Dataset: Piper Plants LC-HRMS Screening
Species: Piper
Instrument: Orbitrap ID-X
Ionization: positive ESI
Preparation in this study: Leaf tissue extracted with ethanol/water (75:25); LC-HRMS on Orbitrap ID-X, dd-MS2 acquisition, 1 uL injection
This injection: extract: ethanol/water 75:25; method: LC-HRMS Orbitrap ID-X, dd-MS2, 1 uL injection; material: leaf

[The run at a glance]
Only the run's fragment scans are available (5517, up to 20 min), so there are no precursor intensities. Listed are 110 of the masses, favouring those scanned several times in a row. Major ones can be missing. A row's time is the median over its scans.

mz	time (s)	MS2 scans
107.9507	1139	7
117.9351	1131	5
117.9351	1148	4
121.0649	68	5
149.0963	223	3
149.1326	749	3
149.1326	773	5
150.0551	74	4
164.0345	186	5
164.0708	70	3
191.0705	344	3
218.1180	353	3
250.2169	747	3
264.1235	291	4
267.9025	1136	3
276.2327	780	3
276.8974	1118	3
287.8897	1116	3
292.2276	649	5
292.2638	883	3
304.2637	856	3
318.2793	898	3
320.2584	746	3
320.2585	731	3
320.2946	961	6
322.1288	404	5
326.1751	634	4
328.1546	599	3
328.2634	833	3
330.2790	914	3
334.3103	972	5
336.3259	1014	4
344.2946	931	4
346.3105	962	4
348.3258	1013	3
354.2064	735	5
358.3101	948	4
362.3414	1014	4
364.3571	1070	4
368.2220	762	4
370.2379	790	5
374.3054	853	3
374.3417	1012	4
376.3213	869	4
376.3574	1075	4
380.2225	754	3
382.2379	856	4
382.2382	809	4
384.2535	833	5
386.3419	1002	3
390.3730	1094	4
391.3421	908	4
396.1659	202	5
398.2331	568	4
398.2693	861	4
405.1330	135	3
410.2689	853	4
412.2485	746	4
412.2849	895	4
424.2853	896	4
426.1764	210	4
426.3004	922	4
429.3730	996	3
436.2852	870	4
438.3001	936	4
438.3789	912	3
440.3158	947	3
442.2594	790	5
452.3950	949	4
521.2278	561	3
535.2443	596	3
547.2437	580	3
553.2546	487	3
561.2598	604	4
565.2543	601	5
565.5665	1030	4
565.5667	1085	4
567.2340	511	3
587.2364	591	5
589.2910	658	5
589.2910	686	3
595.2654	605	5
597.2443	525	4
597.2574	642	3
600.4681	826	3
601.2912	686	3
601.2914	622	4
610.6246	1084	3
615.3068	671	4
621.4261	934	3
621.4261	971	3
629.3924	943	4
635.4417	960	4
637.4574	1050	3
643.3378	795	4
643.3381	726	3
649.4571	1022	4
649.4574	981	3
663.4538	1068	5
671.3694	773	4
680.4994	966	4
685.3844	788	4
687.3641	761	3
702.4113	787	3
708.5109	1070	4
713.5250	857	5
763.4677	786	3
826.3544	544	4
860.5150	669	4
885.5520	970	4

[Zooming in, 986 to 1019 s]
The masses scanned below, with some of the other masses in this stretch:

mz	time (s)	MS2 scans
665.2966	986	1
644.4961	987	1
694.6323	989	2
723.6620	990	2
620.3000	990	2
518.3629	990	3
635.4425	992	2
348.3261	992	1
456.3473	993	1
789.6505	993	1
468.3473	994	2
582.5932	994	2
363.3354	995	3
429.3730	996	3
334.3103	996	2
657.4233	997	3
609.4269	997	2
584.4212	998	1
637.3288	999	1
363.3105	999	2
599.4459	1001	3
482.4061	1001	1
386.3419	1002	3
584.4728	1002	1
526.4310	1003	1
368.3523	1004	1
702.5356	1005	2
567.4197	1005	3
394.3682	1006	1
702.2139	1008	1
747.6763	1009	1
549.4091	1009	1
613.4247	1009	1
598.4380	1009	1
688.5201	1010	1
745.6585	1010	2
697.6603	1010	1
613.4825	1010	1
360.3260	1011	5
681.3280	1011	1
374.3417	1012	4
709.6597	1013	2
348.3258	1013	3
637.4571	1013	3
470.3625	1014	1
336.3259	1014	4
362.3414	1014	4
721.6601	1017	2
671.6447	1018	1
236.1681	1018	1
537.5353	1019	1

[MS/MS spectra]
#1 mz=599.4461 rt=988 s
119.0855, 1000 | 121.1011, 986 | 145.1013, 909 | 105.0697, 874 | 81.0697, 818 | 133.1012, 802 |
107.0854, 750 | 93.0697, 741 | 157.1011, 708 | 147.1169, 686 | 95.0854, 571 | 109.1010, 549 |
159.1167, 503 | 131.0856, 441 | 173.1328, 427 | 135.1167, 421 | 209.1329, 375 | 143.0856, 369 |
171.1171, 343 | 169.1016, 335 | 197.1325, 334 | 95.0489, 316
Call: Tentative formulas, best first: C41H59O3+ 0.83. If right, neutral C41H58O3, [M+H]+. Assuming C41H59O3+: fragments: 209.1329 C16H17+, 197.1325 C15H17+, 173.1328 C13H17+, 171.1171 C13H15+, 169.1016 C13H13+, 159.1167 C12H15+, 157.1011 C12H13+, 147.1169 C11H15+, 145.1013 C11H13+, 143.0856 C11H11+, 135.1167 C10H15+, 133.1012 C10H13+, 131.0856 C10H11+, 121.1011 C9H13+, 119.0855 C9H11+, 109.1010 C8H13+, 107.0854 C8H11+, 105.0697 C8H9+, 95.0854 C7H11+, 95.0489 C6H7O+, 93.0697 C7H9+, 81.0697 C6H9+. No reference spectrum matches.

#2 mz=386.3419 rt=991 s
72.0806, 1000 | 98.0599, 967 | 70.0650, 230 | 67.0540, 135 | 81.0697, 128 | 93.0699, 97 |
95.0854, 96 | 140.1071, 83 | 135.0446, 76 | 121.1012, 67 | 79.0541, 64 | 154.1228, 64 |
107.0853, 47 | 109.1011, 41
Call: Tentatively the lipid FA 22:4 amide of pyrrolidine (C26H43NO, [M+H]+). Estimated probability 0.61.
Fragment ions: 154.1228: C9H16NO+; 140.1071: C8H14NO+; 121.1012: C9H13+; 109.1011: C8H13+; 107.0853: C8H11+; 98.0599: C5H8NO+; 95.0854: C7H11+; 93.0699: C7H9+; 81.0697: C6H9+; 79.0541: C6H7+; 72.0806: C4H10N+; 70.0650: C4H8N+; 67.0540: C5H7+

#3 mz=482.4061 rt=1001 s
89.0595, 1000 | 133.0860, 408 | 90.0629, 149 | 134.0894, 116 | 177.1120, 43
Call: Ion C25H56NO7+, likely [M+NH4]+ of C25H52O7; structure open. Estimated probability 0.96.
Possible structures for C25H52O7 [M+NH4]+ (probability): 0.35 CCCCCCCCCCCCCOCCOCCOCCOCCOCCOCCO; 0.65 none of these

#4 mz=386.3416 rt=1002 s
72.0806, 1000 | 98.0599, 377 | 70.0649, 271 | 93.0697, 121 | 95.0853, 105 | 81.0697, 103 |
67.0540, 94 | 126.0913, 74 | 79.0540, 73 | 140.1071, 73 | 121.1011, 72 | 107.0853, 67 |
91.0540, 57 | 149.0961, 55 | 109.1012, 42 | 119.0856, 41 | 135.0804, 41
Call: Tentatively the lipid FA 22:4 amide of pyrrolidine (C26H43NO, [M+H]+). Estimated probability 0.61.
Fragment ions: 149.0961: C10H13O+; 140.1071: C8H14NO+; 135.0804: C9H11O+; 126.0913: C7H12NO+; 121.1011: C9H13+; 119.0856: C9H11+; 109.1012: C8H13+; 107.0853: C8H11+; 98.0599: C5H8NO+; 95.0853: C7H11+; 93.0697: C7H9+; 91.0540: C7H7+; 81.0697: C6H9+; 79.0540: C6H7+; 72.0806: C4H10N+; 70.0649: C4H8N+; 67.0540: C5H7+

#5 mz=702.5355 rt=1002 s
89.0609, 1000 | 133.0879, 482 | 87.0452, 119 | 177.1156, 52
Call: Best ion formula, uncertain: C35H76NO12+.

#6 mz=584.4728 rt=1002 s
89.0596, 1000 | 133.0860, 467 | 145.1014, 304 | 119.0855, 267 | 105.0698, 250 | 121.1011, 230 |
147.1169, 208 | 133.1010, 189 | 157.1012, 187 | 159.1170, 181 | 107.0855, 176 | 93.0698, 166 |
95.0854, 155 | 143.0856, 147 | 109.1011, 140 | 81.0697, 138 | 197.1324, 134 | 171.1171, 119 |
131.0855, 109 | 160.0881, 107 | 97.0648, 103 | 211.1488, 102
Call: Ion C30H66NO9+, likely [M+NH4]+ of C30H62O9; structure open. A better scan would help confirm this. Estimated probability 0.78.
Fragment ions: 211.1488: C16H19+; 197.1324: C15H17+; 171.1171: C13H15+; 160.0881: C11H12O+•; 159.1170: C12H15+; 157.1012: C12H13+; 147.1169: C11H15+; 145.1014: C11H13+; 143.0856: C11H11+; 133.1010: C10H13+; 133.0860: C6H13O3+; 131.0855: C10H11+; 121.1011: C9H13+; 119.0855: C9H11+; 109.1011: C8H13+; 107.0855: C8H11+; 105.0698: C8H9+; 97.0648: C6H9O+; 95.0854: C7H11+; 93.0698: C7H9+; 89.0596: C4H9O2+; 81.0697: C6H9+
Possible structures for C30H62O9 [M+NH4]+ (probability): 0.41 CCCCCCCCCCCCCCOCCOCCOCCOCCOCCOCCOCCOCCO; 0.04 CCCCCCCCCCCCOCC(C)OCC(C)OCCOCCOCCOCCOCCOCCO; 0.55 none of these

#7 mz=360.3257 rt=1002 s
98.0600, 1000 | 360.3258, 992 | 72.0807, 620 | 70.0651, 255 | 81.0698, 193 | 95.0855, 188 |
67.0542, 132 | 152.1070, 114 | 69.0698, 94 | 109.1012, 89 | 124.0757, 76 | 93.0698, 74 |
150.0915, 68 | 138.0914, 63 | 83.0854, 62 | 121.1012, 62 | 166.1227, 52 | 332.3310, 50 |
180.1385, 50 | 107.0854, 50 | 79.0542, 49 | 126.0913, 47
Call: Tentatively the lipid FA 20:3 amide of pyrrolidine (C24H41NO, [M+H]+). Estimated probability 0.72.
Fragment ions: 360.3258: C24H42NO+ (precursor); 332.3310: C23H42N+ (loss of CO); 180.1385: C11H18NO+; 166.1227: C10H16NO+; 152.1070: C9H14NO+; 150.0915: C9H12NO+; 138.0914: C8H12NO+; 126.0913: C7H12NO+; 124.0757: C7H10NO+; 121.1012: C9H13+; 109.1012: C8H13+; 107.0854: C8H11+; 98.0600: C5H8NO+; 95.0855: C7H11+; 93.0698: C7H9+; 83.0854: C6H11+; 81.0698: C6H9+; 79.0542: C6H7+; 72.0807: C4H10N+; 70.0651: C4H8N+; 69.0698: C5H9+; 67.0542: C5H7+

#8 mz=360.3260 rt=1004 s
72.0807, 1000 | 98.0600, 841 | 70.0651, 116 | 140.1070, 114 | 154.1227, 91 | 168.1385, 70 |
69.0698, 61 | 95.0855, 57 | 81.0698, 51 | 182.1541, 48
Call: Tentatively the lipid FA 20:3 amide of pyrrolidine (C24H41NO, [M+H]+). Estimated probability 0.72.
Fragment ions: 182.1541: C11H20NO+; 168.1385: C10H18NO+; 154.1227: C9H16NO+; 140.1070: C8H14NO+; 98.0600: C5H8NO+; 95.0855: C7H11+; 81.0698: C6H9+; 72.0807: C4H10N+; 70.0651: C4H8N+; 69.0698: C5H9+

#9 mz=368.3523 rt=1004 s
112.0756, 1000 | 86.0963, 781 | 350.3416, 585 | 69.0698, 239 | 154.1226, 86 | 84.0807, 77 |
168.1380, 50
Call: Ion C23H46NO2+, likely [M+H]+ of C23H45NO2; structure open. Estimated probability 0.99. Likely class: Piperidines.
Fragment ions: 350.3416: C23H44NO+ (loss of H2O); 168.1380: C10H18NO+; 154.1226: C9H16NO+; 112.0756: C6H10NO+; 86.0963: C5H12N+; 84.0807: C5H10N+; 69.0698: C5H9+
Possible structures for C23H45NO2 [M+H]+ (probability): 0.12 CCCCCCC(O)CCCCCCCCCCC(=O)N1CCCCC1 (in silico); 0.04 CCCCCCCCCCCCCCCC(O)CC(=O)N1CCCCC1 (in silico); 0.84 none of these

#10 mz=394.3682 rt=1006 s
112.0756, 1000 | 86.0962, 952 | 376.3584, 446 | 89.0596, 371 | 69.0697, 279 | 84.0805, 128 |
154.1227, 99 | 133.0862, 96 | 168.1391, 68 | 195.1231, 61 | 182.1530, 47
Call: The ion is C25H48NO2+. Estimated probability 0.99.
Fragment ions: 376.3584: C25H46NO+ (loss of H2O); 182.1530: C11H20NO+; 168.1391: C10H18NO+; 154.1227: C9H16NO+; 112.0756: C6H10NO+; 86.0962: C5H12N+; 84.0805: C5H10N+; 69.0697: C5H9+

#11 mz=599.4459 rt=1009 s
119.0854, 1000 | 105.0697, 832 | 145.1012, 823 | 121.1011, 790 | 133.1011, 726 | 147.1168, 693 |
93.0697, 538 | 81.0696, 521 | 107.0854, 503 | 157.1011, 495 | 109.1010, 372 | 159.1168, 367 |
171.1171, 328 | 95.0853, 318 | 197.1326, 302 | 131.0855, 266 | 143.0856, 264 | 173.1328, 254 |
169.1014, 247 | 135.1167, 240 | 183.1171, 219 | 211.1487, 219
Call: Tentative formulas, best first: C41H59O3+ 0.84; C33H63N2O5S+ 0.09. If right, neutral C41H58O3, [M+H]+. Assuming C41H59O3+: peaks explained: 211.1487 C16H19+, 197.1326 C15H17+, 183.1171 C14H15+, 173.1328 C13H17+, 171.1171 C13H15+, 169.1014 C13H13+, 159.1168 C12H15+, 157.1011 C12H13+, 147.1168 C11H15+, 145.1012 C11H13+, 143.0856 C11H11+, 135.1167 C10H15+, 133.1011 C10H13+, 131.0855 C10H11+, 121.1011 C9H13+, 119.0854 C9H11+, 109.1010 C8H13+, 107.0854 C8H11+, 105.0697 C8H9+, 95.0853 C7H11+, 93.0697 C7H9+, 81.0696 C6H9+. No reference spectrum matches.

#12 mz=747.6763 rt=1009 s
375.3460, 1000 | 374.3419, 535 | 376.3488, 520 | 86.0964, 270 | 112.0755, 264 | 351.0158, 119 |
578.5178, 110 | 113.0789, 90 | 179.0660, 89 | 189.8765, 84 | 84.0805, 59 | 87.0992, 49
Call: Best ion formula, uncertain: C50H87N2O2+. This ion alone may not settle the call.

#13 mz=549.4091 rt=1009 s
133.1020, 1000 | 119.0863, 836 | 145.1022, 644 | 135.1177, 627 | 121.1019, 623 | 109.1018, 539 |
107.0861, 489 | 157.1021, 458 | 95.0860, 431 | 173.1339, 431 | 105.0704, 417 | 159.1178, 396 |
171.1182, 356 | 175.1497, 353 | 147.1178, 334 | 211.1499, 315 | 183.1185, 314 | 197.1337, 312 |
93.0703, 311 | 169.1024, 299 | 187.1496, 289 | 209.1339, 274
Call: The ion is C40H53O+. This ion alone may not settle the call.

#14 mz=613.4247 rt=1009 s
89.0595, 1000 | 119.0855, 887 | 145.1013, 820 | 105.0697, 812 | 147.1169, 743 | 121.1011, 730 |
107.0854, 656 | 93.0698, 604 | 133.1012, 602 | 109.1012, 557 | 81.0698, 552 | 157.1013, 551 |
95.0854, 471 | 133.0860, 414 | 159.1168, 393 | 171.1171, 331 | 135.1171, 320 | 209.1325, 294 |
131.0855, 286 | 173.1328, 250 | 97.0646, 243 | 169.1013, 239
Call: Best ion formula, uncertain: C41H57O4+. Estimated probability 0.72.
Fragment ions: 209.1325: C16H17+; 173.1328: C13H17+; 171.1171: C13H15+; 169.1013: C13H13+; 159.1168: C12H15+; 157.1013: C12H13+; 147.1169: C11H15+; 145.1013: C11H13+; 135.1171: C10H15+; 133.1012: C10H13+; 131.0855: C10H11+; 121.1011: C9H13+; 119.0855: C9H11+; 109.1012: C8H13+; 107.0854: C8H11+; 105.0697: C8H9+; 97.0646: C6H9O+; 95.0854: C7H11+; 93.0698: C7H9+; 81.0698: C6H9+

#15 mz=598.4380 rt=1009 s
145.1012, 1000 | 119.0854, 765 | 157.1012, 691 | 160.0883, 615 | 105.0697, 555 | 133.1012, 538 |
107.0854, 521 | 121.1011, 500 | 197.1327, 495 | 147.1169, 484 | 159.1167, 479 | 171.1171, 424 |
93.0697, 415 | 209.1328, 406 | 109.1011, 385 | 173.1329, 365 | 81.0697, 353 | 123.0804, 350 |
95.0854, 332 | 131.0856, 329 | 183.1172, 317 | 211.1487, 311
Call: Small ions: 173.1329 C13H17+, 171.1171 C13H15+, 159.1167 C12H15+, 157.1012 C12H13+, 147.1169 C11H15+, 145.1012 C11H13+, 133.1012 C10H13+, 131.0856 C10H11+, 123.0804 C8H11O+, 121.1011 C9H13+, 119.0854 C9H11+, 109.1011 C8H13+, 107.0854 C8H11+, 105.0697 C8H9+, 95.0854 C7H11+, 93.0697 C7H9+, 81.0697 C6H9+. No confident formula. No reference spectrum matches.

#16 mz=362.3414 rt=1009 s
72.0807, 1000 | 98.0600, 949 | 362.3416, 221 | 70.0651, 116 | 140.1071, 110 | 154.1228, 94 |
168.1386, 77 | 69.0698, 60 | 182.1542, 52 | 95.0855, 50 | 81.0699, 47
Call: Tentatively the lipid FA 20:2 amide of pyrrolidine (C24H43NO, [M+H]+). Estimated probability 0.68.
Fragment ions: 362.3416: C24H44NO+ (precursor); 182.1542: C11H20NO+; 168.1386: C10H18NO+; 154.1228: C9H16NO+; 140.1071: C8H14NO+; 98.0600: C5H8NO+; 95.0855: C7H11+; 81.0699: C6H9+; 72.0807: C4H10N+; 70.0651: C4H8N+; 69.0698: C5H9+

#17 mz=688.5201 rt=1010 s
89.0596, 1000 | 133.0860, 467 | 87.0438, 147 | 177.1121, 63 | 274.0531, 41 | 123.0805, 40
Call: Ion C34H74NO12+, likely [M+NH4]+ of C34H70O12; structure open. Estimated probability 0.87. Likely class: Organooxygen compounds.
Fragment ions: 177.1121: C8H17O4+; 133.0860: C6H13O3+; 123.0805: C8H11O+; 89.0596: C4H9O2+; 87.0438: C4H7O2+
Possible structures for C34H70O12 [M+NH4]+ (probability): 0.19 CCCCCCCCCCCCOCCOCCOCCOCCOCCOCCOCCOCCOCCOCCOCCO; 0.04 CCCCCCCCCCC(C)OCCOCCOCCOCCOCCOCCOCCOCCOCCOCCOCCO (in silico); 0.77 none of these

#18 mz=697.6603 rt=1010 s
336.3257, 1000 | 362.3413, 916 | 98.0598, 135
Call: Level 4: C46H85N2O2+.
Fragment ions: 362.3413: C24H44NO+; 336.3257: C22H42NO+; 98.0598: C5H8NO+

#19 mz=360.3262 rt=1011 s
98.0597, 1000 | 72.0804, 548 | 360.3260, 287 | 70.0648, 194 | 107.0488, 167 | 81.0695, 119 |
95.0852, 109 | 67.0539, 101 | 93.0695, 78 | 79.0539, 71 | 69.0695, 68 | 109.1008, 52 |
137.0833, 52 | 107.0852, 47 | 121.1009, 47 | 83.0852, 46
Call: Tentatively the lipid FA 20:3 amide of pyrrolidine (C24H41NO, [M+H]+). Estimated probability 0.72.
Fragment ions: 360.3260: C24H42NO+ (precursor); 121.1009: C9H13+; 109.1008: C8H13+; 107.0852: C8H11+; 107.0488: C7H7O+; 98.0597: C5H8NO+; 95.0852: C7H11+; 93.0695: C7H9+; 83.0852: C6H11+; 81.0695: C6H9+; 79.0539: C6H7+; 72.0804: C4H10N+; 70.0648: C4H8N+; 69.0695: C5H9+; 67.0539: C5H7+

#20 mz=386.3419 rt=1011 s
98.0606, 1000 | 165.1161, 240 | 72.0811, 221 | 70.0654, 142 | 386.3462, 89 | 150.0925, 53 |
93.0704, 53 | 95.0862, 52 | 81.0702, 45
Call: Tentatively the lipid FA 22:4 amide of pyrrolidine (C26H43NO, [M+H]+). Estimated probability 0.60.
Fragment ions: 98.0606: C5H8NO+; 95.0862: C7H11+; 93.0704: C7H9+; 81.0702: C6H9+; 72.0811: C4H10N+; 70.0654: C4H8N+

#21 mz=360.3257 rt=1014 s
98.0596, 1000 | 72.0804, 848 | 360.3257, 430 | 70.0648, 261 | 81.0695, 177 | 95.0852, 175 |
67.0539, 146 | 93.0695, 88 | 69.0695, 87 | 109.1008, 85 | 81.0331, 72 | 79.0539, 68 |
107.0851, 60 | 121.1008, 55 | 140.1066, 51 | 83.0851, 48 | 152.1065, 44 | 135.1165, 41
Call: Tentatively the lipid FA 20:3 amide of pyrrolidine (C24H41NO, [M+H]+). Estimated probability 0.73.
Fragment ions: 360.3257: C24H42NO+ (precursor); 152.1065: C9H14NO+; 140.1066: C8H14NO+; 135.1165: C10H15+; 121.1008: C9H13+; 109.1008: C8H13+; 107.0851: C8H11+; 98.0596: C5H8NO+; 95.0852: C7H11+; 93.0695: C7H9+; 83.0851: C6H11+; 81.0695: C6H9+; 81.0331: C5H5O+; 79.0539: C6H7+; 72.0804: C4H10N+; 70.0648: C4H8N+; 69.0695: C5H9+; 67.0539: C5H7+

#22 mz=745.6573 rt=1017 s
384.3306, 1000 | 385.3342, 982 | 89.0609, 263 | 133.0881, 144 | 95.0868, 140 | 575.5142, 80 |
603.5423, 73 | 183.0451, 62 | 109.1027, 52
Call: Comes out with scan 16, and the two masses fit one molecule, C24H43NO, as [M+H]+ there and [2M+Na]+ here. That would make the ion C48H86N2NaO2+.

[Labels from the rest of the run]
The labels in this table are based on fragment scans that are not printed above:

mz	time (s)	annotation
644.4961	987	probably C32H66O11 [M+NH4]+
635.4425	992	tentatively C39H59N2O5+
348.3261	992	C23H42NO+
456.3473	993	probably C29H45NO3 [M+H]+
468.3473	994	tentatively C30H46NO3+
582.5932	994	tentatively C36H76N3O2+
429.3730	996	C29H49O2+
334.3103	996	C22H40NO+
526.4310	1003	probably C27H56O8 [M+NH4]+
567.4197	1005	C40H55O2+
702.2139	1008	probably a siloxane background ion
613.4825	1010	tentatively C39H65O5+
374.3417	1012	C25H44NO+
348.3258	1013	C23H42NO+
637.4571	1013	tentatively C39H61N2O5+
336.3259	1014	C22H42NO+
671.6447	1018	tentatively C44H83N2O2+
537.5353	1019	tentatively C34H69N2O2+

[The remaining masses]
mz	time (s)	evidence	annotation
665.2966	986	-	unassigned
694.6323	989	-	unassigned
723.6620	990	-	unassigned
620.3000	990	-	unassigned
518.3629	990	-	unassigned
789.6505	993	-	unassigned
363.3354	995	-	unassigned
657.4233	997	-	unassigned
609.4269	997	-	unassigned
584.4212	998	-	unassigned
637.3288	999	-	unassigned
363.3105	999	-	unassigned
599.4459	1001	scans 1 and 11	unassigned
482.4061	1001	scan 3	probably C25H52O7 [M+NH4]+
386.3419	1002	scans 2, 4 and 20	tentatively FA 22:4 amide of pyrrolidine, C26H43NO [M+H]+
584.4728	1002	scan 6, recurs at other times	probably C30H62O9 [M+NH4]+ (perhaps background, or a peak's tail)
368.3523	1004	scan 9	probably C23H45NO2 [M+H]+
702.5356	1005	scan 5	tentatively C35H76NO12+
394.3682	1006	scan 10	C25H48NO2+
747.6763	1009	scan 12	tentatively C50H87N2O2+
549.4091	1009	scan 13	probably C40H53O+
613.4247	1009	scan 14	tentatively C41H57O4+
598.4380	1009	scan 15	unassigned
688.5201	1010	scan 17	probably C34H70O12 [M+NH4]+
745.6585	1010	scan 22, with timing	probably [2M+Na]+ of the molecule that gives 362.3414 (tentatively FA 20:2 amide of pyrrolidine)
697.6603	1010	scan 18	C46H85N2O2+
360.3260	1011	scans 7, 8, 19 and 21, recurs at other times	tentatively FA 20:3 amide of pyrrolidine, C24H41NO [M+H]+ (perhaps background, or a peak's tail)
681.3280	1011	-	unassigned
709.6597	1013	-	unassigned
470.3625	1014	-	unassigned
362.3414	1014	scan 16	tentatively FA 20:2 amide of pyrrolidine, C24H43NO [M+H]+
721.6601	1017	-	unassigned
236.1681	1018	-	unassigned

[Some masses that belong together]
- At 1014 s, 2 masses probably come from one molecule, tentatively FA 20:2 amide of pyrrolidine (C24H43NO): 362.3414 [M+H]+ and 745.6585 [2M+Na]+.